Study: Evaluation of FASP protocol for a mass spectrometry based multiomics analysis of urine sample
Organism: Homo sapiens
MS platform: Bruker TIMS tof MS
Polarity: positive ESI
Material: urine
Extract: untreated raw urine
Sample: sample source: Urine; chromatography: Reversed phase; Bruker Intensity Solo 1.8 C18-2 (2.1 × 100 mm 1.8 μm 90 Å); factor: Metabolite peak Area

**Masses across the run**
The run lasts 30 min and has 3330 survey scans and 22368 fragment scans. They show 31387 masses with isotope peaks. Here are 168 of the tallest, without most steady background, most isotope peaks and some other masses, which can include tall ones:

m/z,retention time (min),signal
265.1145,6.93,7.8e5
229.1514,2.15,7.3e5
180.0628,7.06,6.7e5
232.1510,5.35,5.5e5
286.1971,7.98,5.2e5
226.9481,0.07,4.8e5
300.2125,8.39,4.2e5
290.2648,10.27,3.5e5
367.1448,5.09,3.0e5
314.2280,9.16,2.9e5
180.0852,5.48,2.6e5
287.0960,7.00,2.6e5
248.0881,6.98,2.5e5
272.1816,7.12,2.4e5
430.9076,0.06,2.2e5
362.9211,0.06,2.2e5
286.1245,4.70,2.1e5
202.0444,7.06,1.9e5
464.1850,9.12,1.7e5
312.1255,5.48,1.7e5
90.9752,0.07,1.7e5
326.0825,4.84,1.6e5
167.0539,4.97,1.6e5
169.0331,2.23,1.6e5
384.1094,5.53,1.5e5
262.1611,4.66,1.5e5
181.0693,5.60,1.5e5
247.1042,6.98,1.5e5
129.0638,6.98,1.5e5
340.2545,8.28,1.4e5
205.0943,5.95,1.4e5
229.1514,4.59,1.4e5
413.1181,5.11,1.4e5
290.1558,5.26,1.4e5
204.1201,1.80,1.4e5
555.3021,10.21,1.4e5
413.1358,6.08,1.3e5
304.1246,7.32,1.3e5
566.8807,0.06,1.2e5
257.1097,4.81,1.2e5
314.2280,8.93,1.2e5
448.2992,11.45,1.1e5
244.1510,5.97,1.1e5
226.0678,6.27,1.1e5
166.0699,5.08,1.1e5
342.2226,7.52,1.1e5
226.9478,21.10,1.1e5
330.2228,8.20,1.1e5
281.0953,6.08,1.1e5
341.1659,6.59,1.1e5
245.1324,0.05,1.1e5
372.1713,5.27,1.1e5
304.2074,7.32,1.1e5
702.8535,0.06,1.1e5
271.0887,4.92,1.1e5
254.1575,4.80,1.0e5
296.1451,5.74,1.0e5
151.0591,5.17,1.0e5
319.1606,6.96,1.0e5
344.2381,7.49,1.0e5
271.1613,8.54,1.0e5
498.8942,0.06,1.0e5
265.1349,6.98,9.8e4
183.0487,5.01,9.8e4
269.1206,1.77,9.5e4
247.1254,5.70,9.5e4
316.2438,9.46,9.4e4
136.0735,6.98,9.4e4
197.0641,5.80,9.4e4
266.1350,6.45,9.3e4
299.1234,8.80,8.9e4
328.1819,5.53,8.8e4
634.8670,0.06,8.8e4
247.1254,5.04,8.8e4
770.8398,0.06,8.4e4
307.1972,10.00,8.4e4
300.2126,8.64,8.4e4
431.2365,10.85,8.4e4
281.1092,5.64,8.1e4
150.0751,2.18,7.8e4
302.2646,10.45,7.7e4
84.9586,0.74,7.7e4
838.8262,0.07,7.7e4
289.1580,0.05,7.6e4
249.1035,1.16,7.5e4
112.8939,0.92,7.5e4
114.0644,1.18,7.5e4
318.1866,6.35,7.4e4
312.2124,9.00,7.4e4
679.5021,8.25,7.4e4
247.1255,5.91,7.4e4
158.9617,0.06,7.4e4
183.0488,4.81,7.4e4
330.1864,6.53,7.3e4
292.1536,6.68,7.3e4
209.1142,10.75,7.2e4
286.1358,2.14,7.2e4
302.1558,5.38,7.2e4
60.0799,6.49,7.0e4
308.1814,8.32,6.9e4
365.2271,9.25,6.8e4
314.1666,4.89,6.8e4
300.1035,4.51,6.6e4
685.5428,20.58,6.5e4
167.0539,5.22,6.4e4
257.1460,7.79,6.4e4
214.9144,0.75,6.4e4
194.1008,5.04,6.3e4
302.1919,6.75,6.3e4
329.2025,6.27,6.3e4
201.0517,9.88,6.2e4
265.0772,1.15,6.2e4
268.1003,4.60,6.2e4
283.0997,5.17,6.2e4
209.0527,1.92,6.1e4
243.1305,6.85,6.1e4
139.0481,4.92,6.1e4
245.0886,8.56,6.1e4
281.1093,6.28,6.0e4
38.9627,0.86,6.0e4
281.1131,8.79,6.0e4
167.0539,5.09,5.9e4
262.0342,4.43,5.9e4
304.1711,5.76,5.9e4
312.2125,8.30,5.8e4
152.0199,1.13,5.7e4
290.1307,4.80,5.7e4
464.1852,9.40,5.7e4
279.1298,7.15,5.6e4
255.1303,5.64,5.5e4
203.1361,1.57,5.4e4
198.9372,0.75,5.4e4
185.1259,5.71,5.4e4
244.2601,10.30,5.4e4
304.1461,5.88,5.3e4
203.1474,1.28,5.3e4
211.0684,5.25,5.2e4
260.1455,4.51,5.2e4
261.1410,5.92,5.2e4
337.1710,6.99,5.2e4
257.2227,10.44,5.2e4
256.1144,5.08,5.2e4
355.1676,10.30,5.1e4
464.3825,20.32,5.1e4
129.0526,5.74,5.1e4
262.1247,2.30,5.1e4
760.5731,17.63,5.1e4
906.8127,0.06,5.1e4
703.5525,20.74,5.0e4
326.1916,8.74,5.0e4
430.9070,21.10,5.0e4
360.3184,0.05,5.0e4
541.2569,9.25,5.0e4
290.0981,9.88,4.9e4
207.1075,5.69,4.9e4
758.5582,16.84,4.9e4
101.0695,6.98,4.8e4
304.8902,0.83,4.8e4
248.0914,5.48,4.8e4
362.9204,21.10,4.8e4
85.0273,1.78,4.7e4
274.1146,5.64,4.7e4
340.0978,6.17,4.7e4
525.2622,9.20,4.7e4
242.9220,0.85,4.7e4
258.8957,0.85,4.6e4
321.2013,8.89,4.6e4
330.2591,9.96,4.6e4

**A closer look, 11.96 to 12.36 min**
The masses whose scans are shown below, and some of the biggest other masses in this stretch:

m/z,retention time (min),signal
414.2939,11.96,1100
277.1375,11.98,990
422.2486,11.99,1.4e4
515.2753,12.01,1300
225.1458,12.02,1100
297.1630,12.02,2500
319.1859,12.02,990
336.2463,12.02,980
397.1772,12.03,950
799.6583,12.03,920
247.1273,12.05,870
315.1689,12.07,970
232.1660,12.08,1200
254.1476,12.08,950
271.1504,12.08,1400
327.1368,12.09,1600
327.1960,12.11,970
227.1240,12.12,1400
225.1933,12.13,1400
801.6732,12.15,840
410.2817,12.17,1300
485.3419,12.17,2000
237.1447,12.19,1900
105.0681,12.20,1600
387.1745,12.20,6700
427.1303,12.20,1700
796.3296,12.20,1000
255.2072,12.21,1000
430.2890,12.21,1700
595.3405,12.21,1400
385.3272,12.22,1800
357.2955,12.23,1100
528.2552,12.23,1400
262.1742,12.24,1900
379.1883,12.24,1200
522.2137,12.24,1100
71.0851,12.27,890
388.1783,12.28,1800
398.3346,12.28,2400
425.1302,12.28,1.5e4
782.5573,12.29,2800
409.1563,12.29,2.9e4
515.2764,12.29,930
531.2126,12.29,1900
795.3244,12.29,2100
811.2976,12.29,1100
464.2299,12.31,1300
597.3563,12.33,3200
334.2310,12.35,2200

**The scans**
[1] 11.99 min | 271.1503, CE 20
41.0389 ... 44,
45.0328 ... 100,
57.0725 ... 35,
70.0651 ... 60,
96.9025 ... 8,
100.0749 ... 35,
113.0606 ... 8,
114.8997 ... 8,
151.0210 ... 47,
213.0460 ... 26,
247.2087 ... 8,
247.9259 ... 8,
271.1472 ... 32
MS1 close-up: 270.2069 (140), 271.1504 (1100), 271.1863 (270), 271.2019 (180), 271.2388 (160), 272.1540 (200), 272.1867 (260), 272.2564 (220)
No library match. Formula: undetermined. Low-mass fragments fit 70.0651 C4H8N+, 45.0328 C2H5O+, 41.0389 C3H5+.

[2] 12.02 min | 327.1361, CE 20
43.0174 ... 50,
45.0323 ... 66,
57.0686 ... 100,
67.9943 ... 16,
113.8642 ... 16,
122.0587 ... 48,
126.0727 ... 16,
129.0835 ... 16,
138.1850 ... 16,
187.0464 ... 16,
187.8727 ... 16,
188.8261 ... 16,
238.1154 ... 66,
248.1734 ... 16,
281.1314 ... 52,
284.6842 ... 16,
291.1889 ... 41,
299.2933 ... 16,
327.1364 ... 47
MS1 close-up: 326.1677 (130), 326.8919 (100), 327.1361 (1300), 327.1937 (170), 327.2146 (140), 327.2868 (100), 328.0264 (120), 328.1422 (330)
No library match. Formula: undetermined. Losses from the precursor: CH2O2 to 281.1314. Low-mass fragments fit 57.0686 C4H9+, 45.0323 C2H5O+, 43.0174 C2H3O+.

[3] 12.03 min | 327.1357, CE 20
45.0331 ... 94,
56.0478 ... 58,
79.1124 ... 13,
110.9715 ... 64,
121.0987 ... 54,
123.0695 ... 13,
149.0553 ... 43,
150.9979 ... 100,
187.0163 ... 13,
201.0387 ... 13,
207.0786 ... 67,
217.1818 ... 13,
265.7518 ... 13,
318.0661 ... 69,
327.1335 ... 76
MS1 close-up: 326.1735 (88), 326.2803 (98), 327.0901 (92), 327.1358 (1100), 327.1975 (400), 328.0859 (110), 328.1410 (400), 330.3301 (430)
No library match. Formula: undetermined. Low-mass fragments fit 56.0478 C3H6N+, 45.0331 C2H5O+.

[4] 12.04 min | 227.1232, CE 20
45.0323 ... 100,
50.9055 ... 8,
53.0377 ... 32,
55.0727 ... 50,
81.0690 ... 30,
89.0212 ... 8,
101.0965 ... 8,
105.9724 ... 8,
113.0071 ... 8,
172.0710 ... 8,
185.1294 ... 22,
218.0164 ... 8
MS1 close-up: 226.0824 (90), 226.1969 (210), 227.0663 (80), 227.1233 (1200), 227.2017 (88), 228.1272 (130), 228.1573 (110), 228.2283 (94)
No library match. Formula: undetermined. Low-mass fragments fit 89.0212 C3H5O3+, 45.0323 C2H5O+.

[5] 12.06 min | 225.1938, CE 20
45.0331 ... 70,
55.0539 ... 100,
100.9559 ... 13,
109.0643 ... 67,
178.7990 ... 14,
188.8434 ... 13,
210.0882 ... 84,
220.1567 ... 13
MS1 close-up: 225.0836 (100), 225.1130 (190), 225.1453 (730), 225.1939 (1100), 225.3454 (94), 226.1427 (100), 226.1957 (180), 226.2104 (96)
[M+H]+ of C13H24N2O; best candidate, uncertain: Dicyclohexylurea, O=C(NC1CCCCC1)NC1CCCCC1. A better scan would help confirm this. The spectrum may be mixed.
Peaks:
- 109.0643 C7H9O+
- 55.0539 C4H7+
- 45.0331 C2H5O+
Ranked candidates for C13H24N2O [M+H]+:
- Dicyclohexylurea, O=C(NC1CCCCC1)NC1CCCCC1 0.57
- something else 0.43

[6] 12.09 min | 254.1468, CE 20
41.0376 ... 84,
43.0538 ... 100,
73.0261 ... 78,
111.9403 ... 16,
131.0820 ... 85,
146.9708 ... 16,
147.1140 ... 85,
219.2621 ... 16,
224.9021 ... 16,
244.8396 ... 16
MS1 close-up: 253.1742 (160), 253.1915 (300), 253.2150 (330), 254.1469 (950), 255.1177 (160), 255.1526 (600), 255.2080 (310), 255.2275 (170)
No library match. Formula: undetermined. Low-mass fragments fit 73.0261 C3H5O2+, 43.0538 C3H7+, 41.0376 C3H5+.

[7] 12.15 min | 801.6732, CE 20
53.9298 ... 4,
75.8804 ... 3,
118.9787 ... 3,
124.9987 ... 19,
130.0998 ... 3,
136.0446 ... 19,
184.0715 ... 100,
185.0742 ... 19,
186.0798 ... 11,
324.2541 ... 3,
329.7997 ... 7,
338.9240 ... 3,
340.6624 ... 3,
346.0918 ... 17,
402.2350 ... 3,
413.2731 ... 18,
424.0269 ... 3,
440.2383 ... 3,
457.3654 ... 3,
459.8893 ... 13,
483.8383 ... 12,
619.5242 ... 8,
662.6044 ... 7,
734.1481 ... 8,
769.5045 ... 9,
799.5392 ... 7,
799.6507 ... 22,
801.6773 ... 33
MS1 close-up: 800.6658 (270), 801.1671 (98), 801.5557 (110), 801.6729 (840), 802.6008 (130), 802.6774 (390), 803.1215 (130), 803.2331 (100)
A weak lead: SM 41:1;O2, C46H93N2O6P, [M+H]+.
Peaks:
- 801.6773 precursor
- 184.0715 C5H15NO4P+

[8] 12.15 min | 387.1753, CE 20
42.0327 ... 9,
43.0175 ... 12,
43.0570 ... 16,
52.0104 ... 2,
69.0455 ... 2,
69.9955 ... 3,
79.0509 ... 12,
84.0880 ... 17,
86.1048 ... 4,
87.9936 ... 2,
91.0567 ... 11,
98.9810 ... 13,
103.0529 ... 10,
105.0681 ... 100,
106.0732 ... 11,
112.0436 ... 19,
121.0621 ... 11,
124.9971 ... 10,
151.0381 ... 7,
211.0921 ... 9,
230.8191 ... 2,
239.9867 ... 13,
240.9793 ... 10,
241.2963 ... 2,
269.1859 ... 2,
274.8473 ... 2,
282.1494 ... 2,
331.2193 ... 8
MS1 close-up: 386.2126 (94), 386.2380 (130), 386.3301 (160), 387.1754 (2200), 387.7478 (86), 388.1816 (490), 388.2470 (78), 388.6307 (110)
Ion formula C22H27O6+; adduct and structure open. A better scan would help confirm this. Some main peaks are unassigned, so the spectrum may be mixed.

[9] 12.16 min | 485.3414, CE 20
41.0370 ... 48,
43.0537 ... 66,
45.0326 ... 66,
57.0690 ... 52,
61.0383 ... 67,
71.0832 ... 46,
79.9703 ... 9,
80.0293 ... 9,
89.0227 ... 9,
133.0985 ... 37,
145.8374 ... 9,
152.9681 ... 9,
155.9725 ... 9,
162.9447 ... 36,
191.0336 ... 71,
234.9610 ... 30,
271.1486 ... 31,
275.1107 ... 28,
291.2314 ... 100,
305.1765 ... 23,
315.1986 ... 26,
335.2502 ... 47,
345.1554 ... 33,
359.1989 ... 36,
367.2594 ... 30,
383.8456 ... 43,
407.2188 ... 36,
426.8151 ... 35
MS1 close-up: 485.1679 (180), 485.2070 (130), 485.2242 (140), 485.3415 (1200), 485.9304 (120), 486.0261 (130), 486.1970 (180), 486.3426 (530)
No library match. Formula: undetermined. Low-mass fragments fit 57.0690 C4H9+, 45.0326 C2H5O+, 43.0537 C3H7+, 41.0370 C3H5+.

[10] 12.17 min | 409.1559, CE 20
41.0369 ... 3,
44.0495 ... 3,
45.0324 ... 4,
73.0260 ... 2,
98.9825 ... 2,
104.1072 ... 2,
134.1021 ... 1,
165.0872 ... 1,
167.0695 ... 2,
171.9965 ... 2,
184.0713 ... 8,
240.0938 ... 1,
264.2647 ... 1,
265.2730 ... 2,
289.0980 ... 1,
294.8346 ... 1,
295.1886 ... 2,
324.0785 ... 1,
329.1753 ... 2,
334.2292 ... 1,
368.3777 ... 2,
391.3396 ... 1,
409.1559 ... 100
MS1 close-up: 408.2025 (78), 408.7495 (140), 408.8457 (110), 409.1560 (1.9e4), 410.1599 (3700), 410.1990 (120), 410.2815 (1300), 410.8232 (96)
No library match. Formula: undetermined. Low-mass fragments fit 104.1072 C5H14NO+, 45.0324 C2H5O+, 44.0495 C2H6N+, 41.0369 C3H5+.

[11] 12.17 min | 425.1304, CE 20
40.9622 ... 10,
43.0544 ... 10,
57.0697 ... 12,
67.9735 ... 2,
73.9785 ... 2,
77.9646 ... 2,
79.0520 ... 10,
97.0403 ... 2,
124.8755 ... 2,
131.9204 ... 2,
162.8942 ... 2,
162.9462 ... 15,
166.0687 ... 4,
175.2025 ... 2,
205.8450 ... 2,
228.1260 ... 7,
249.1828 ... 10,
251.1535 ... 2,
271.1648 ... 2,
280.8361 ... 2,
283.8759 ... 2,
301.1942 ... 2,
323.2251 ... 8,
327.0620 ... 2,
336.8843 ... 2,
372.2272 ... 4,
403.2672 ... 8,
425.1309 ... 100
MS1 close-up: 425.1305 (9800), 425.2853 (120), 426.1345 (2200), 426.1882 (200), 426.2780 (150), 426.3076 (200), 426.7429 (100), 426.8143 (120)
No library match. Formula: undetermined. Low-mass fragments fit 97.0403 C4H5N2O+, 57.0697 C4H9+, 43.0544 C3H7+.

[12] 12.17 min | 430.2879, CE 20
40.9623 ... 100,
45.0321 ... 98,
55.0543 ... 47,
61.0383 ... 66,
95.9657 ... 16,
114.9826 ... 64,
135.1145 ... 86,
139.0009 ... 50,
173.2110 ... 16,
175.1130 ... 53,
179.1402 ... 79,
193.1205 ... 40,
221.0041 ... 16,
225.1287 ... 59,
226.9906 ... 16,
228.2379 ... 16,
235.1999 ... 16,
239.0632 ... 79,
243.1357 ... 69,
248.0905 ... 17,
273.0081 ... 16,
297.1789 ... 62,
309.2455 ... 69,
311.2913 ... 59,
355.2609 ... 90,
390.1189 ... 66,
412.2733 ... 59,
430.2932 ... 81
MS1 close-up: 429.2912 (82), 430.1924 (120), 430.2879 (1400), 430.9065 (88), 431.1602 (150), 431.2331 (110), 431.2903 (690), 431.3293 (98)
Tentative composition C26H40NO4+. A better scan would help confirm this.

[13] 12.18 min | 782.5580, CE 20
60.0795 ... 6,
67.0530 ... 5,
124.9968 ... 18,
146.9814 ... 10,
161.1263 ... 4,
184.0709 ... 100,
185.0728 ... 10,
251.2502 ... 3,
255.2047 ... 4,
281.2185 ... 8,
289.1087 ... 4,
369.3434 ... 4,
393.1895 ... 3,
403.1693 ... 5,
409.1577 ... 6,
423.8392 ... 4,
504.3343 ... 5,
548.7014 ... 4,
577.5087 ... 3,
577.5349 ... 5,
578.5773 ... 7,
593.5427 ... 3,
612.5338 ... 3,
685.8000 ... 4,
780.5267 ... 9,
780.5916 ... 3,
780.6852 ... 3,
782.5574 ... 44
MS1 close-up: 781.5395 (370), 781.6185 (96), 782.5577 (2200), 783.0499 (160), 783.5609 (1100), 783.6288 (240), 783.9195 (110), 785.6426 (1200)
Tentative composition C42H82NNaO8P+.
Peaks:
- 782.5574 precursor
- 504.3343 C24H52NNaO6P+
- 146.9814 C2H5NaO4P+
- 60.0795 C3H10N+

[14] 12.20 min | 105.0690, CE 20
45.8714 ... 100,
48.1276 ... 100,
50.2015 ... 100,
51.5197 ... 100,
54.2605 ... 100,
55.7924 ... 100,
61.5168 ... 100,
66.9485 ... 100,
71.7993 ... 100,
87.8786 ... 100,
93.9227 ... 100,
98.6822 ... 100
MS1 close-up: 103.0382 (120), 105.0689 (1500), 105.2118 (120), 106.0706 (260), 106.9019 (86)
Appears at about the same time as scan 8, which has this ion among its fragments, so it may be a piece formed before the scan. From this scan alone: Tentative composition C8H9+. Some main peaks are unassigned, so the spectrum may be mixed.

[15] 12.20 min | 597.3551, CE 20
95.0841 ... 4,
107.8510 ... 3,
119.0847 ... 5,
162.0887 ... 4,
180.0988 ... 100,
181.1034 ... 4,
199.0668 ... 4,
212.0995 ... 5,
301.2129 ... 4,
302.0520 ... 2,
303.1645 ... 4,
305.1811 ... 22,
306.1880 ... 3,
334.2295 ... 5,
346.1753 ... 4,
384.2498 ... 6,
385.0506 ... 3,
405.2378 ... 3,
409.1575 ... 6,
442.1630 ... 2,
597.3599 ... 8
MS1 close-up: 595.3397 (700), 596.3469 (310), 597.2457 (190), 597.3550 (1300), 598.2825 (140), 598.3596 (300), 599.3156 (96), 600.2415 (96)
[M+H]+ of C33H48N4O6; best candidate, uncertain: Stercobilinogen, CCC1C(=O)NC(Cc2[nH]c(Cc3[nH]c(CC4NC(=O)C(C)C4CC)c(C)c3CCC(=O)O)c(CCC(=O)O)c2C)C1C. A better scan would help confirm this.
Peaks:
- 597.3599 precursor
- 303.1645 C12H23N4O5+
- 119.0847 C9H11+
- 95.0841 C7H11+
Ranked candidates for C33H48N4O6 [M+H]+:
- Stercobilinogen, CCC1C(=O)NC(Cc2[nH]c(Cc3[nH]c(CC4NC(=O)C(C)C4CC)c(C)c3CCC(=O)O)c(CCC(=O)O)c2C)C1C 0.67
- something else 0.33

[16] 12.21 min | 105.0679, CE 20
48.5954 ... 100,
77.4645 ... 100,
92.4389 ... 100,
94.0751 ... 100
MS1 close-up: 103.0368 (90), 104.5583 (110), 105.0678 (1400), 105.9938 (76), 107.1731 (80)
Elutes with scan 8, whose fragments include this mass, so it may be a piece formed before the scan. From this scan alone: Tentative composition C8H9+. A better scan would help confirm this. Some main peaks are unassigned, so the spectrum may be mixed.

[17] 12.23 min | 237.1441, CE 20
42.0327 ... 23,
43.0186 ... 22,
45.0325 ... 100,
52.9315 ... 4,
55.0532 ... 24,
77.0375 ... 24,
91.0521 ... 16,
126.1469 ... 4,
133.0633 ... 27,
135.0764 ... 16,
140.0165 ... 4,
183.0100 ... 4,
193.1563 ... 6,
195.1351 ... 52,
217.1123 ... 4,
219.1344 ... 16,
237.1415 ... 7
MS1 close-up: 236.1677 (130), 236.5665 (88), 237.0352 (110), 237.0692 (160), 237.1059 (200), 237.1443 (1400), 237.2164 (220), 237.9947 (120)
Ion C14H21O3+, likely [M+H]+ of C14H20O3; structure open. A better scan would help confirm this.
Peaks:
- 219.1344 C14H19O2+ (loss of H2O)
- 195.1351 C12H19O2+ (loss of C2H2O)
- 193.1563 C13H21O+ (loss of CO2)
- 133.0633 C9H9O+
- 91.0521 C7H7+
- 77.0375 C6H5+
- 55.0532 C4H7+
- 45.0325 C2H5O+
- 43.0186 C2H3O+

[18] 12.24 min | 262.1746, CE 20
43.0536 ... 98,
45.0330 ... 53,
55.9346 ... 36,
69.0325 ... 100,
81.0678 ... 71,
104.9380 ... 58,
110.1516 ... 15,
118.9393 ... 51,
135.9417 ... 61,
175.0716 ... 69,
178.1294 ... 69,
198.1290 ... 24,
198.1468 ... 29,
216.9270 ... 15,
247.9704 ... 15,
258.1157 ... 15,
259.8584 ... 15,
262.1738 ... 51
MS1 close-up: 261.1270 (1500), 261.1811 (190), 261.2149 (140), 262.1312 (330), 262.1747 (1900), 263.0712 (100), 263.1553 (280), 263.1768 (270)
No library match. Tentative formulas, best first: C11H24N3O4+, score 0.30. Low-mass fragments fit 45.0330 C2H5O+, 43.0536 C3H7+.

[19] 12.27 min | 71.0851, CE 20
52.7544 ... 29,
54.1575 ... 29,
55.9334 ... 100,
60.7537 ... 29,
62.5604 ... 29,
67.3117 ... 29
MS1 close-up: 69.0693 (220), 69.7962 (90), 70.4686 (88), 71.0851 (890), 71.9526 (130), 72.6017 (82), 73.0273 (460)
Tentative composition C5H11+. Possibly formed in the source. Some main peaks are unassigned, so the spectrum may be mixed.

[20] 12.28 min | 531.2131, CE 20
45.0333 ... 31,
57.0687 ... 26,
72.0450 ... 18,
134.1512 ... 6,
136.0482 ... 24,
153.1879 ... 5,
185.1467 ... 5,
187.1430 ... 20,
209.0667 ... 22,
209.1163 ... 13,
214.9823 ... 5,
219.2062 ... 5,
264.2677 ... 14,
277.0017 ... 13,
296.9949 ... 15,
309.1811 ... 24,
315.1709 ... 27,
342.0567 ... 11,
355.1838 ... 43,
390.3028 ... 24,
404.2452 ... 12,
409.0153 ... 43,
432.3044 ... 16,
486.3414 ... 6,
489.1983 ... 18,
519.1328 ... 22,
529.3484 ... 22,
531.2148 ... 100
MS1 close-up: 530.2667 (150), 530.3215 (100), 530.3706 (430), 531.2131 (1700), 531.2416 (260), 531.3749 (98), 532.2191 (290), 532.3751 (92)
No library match. Formula: undetermined. Losses from the precursor: C6H8O6 to 355.1838. Low-mass fragments fit 72.0450 C3H6NO+, 57.0687 C4H9+, 45.0333 C2H5O+.

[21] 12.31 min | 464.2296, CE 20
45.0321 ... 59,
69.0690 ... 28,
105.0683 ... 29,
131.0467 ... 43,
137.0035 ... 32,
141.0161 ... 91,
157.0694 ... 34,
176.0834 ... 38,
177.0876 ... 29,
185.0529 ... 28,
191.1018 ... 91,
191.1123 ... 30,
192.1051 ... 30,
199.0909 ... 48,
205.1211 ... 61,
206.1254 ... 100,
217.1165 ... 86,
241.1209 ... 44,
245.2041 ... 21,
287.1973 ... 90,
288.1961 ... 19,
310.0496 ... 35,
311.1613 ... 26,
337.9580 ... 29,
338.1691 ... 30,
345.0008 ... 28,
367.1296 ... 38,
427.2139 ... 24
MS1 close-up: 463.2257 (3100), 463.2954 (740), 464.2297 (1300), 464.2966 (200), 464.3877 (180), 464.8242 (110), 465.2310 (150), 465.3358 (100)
Tentative composition C25H35O8+. What was isolated is the M+1 isotope of that ion.

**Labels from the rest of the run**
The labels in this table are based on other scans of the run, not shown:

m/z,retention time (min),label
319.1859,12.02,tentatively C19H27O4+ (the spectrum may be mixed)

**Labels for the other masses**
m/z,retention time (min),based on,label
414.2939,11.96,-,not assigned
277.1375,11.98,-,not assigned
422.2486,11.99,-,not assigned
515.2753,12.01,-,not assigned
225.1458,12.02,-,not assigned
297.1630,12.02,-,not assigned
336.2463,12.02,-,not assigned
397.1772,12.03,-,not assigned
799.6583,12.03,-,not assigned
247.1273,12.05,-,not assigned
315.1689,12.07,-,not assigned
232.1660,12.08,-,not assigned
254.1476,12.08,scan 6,not assigned
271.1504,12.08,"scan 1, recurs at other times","not assigned (perhaps background, or a peak's tail)"
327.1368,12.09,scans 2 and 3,not assigned
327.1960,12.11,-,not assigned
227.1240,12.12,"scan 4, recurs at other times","not assigned (perhaps background, or a peak's tail)"
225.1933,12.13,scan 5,"tentatively Dicyclohexylurea, C13H24N2O [M+H]+ (the spectrum may be mixed), usually a lab contaminant"
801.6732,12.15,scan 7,"tentatively SM 41:1;O2, C46H93N2O6P [M+H]+"
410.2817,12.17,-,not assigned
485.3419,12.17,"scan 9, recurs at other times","not assigned (perhaps background, or a peak's tail)"
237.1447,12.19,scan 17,probably C14H20O3 [M+H]+
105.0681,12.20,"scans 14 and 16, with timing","C8H9+, probably an in-source fragment of the molecule that gives 387.1745 (C22H27O6+)"
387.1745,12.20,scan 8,probably C22H27O6+ (the spectrum may be mixed)
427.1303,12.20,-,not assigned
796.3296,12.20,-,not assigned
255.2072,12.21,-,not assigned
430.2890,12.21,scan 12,tentatively C26H40NO4+
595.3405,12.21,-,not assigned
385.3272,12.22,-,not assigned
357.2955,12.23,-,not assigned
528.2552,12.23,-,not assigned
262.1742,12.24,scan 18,not assigned
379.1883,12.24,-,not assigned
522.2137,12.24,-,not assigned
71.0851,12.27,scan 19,tentatively C5H11+ (the spectrum may be mixed)
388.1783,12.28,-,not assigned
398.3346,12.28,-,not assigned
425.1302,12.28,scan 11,not assigned
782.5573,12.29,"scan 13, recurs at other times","tentatively C42H82NNaO8P+ (perhaps background, or a peak's tail)"
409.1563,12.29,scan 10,not assigned
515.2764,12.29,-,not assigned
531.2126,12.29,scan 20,not assigned
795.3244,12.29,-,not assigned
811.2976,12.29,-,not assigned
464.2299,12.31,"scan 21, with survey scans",probably an isotope peak of 463.2261
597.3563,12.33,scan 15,"tentatively Stercobilinogen, C33H48N4O6 [M+H]+"
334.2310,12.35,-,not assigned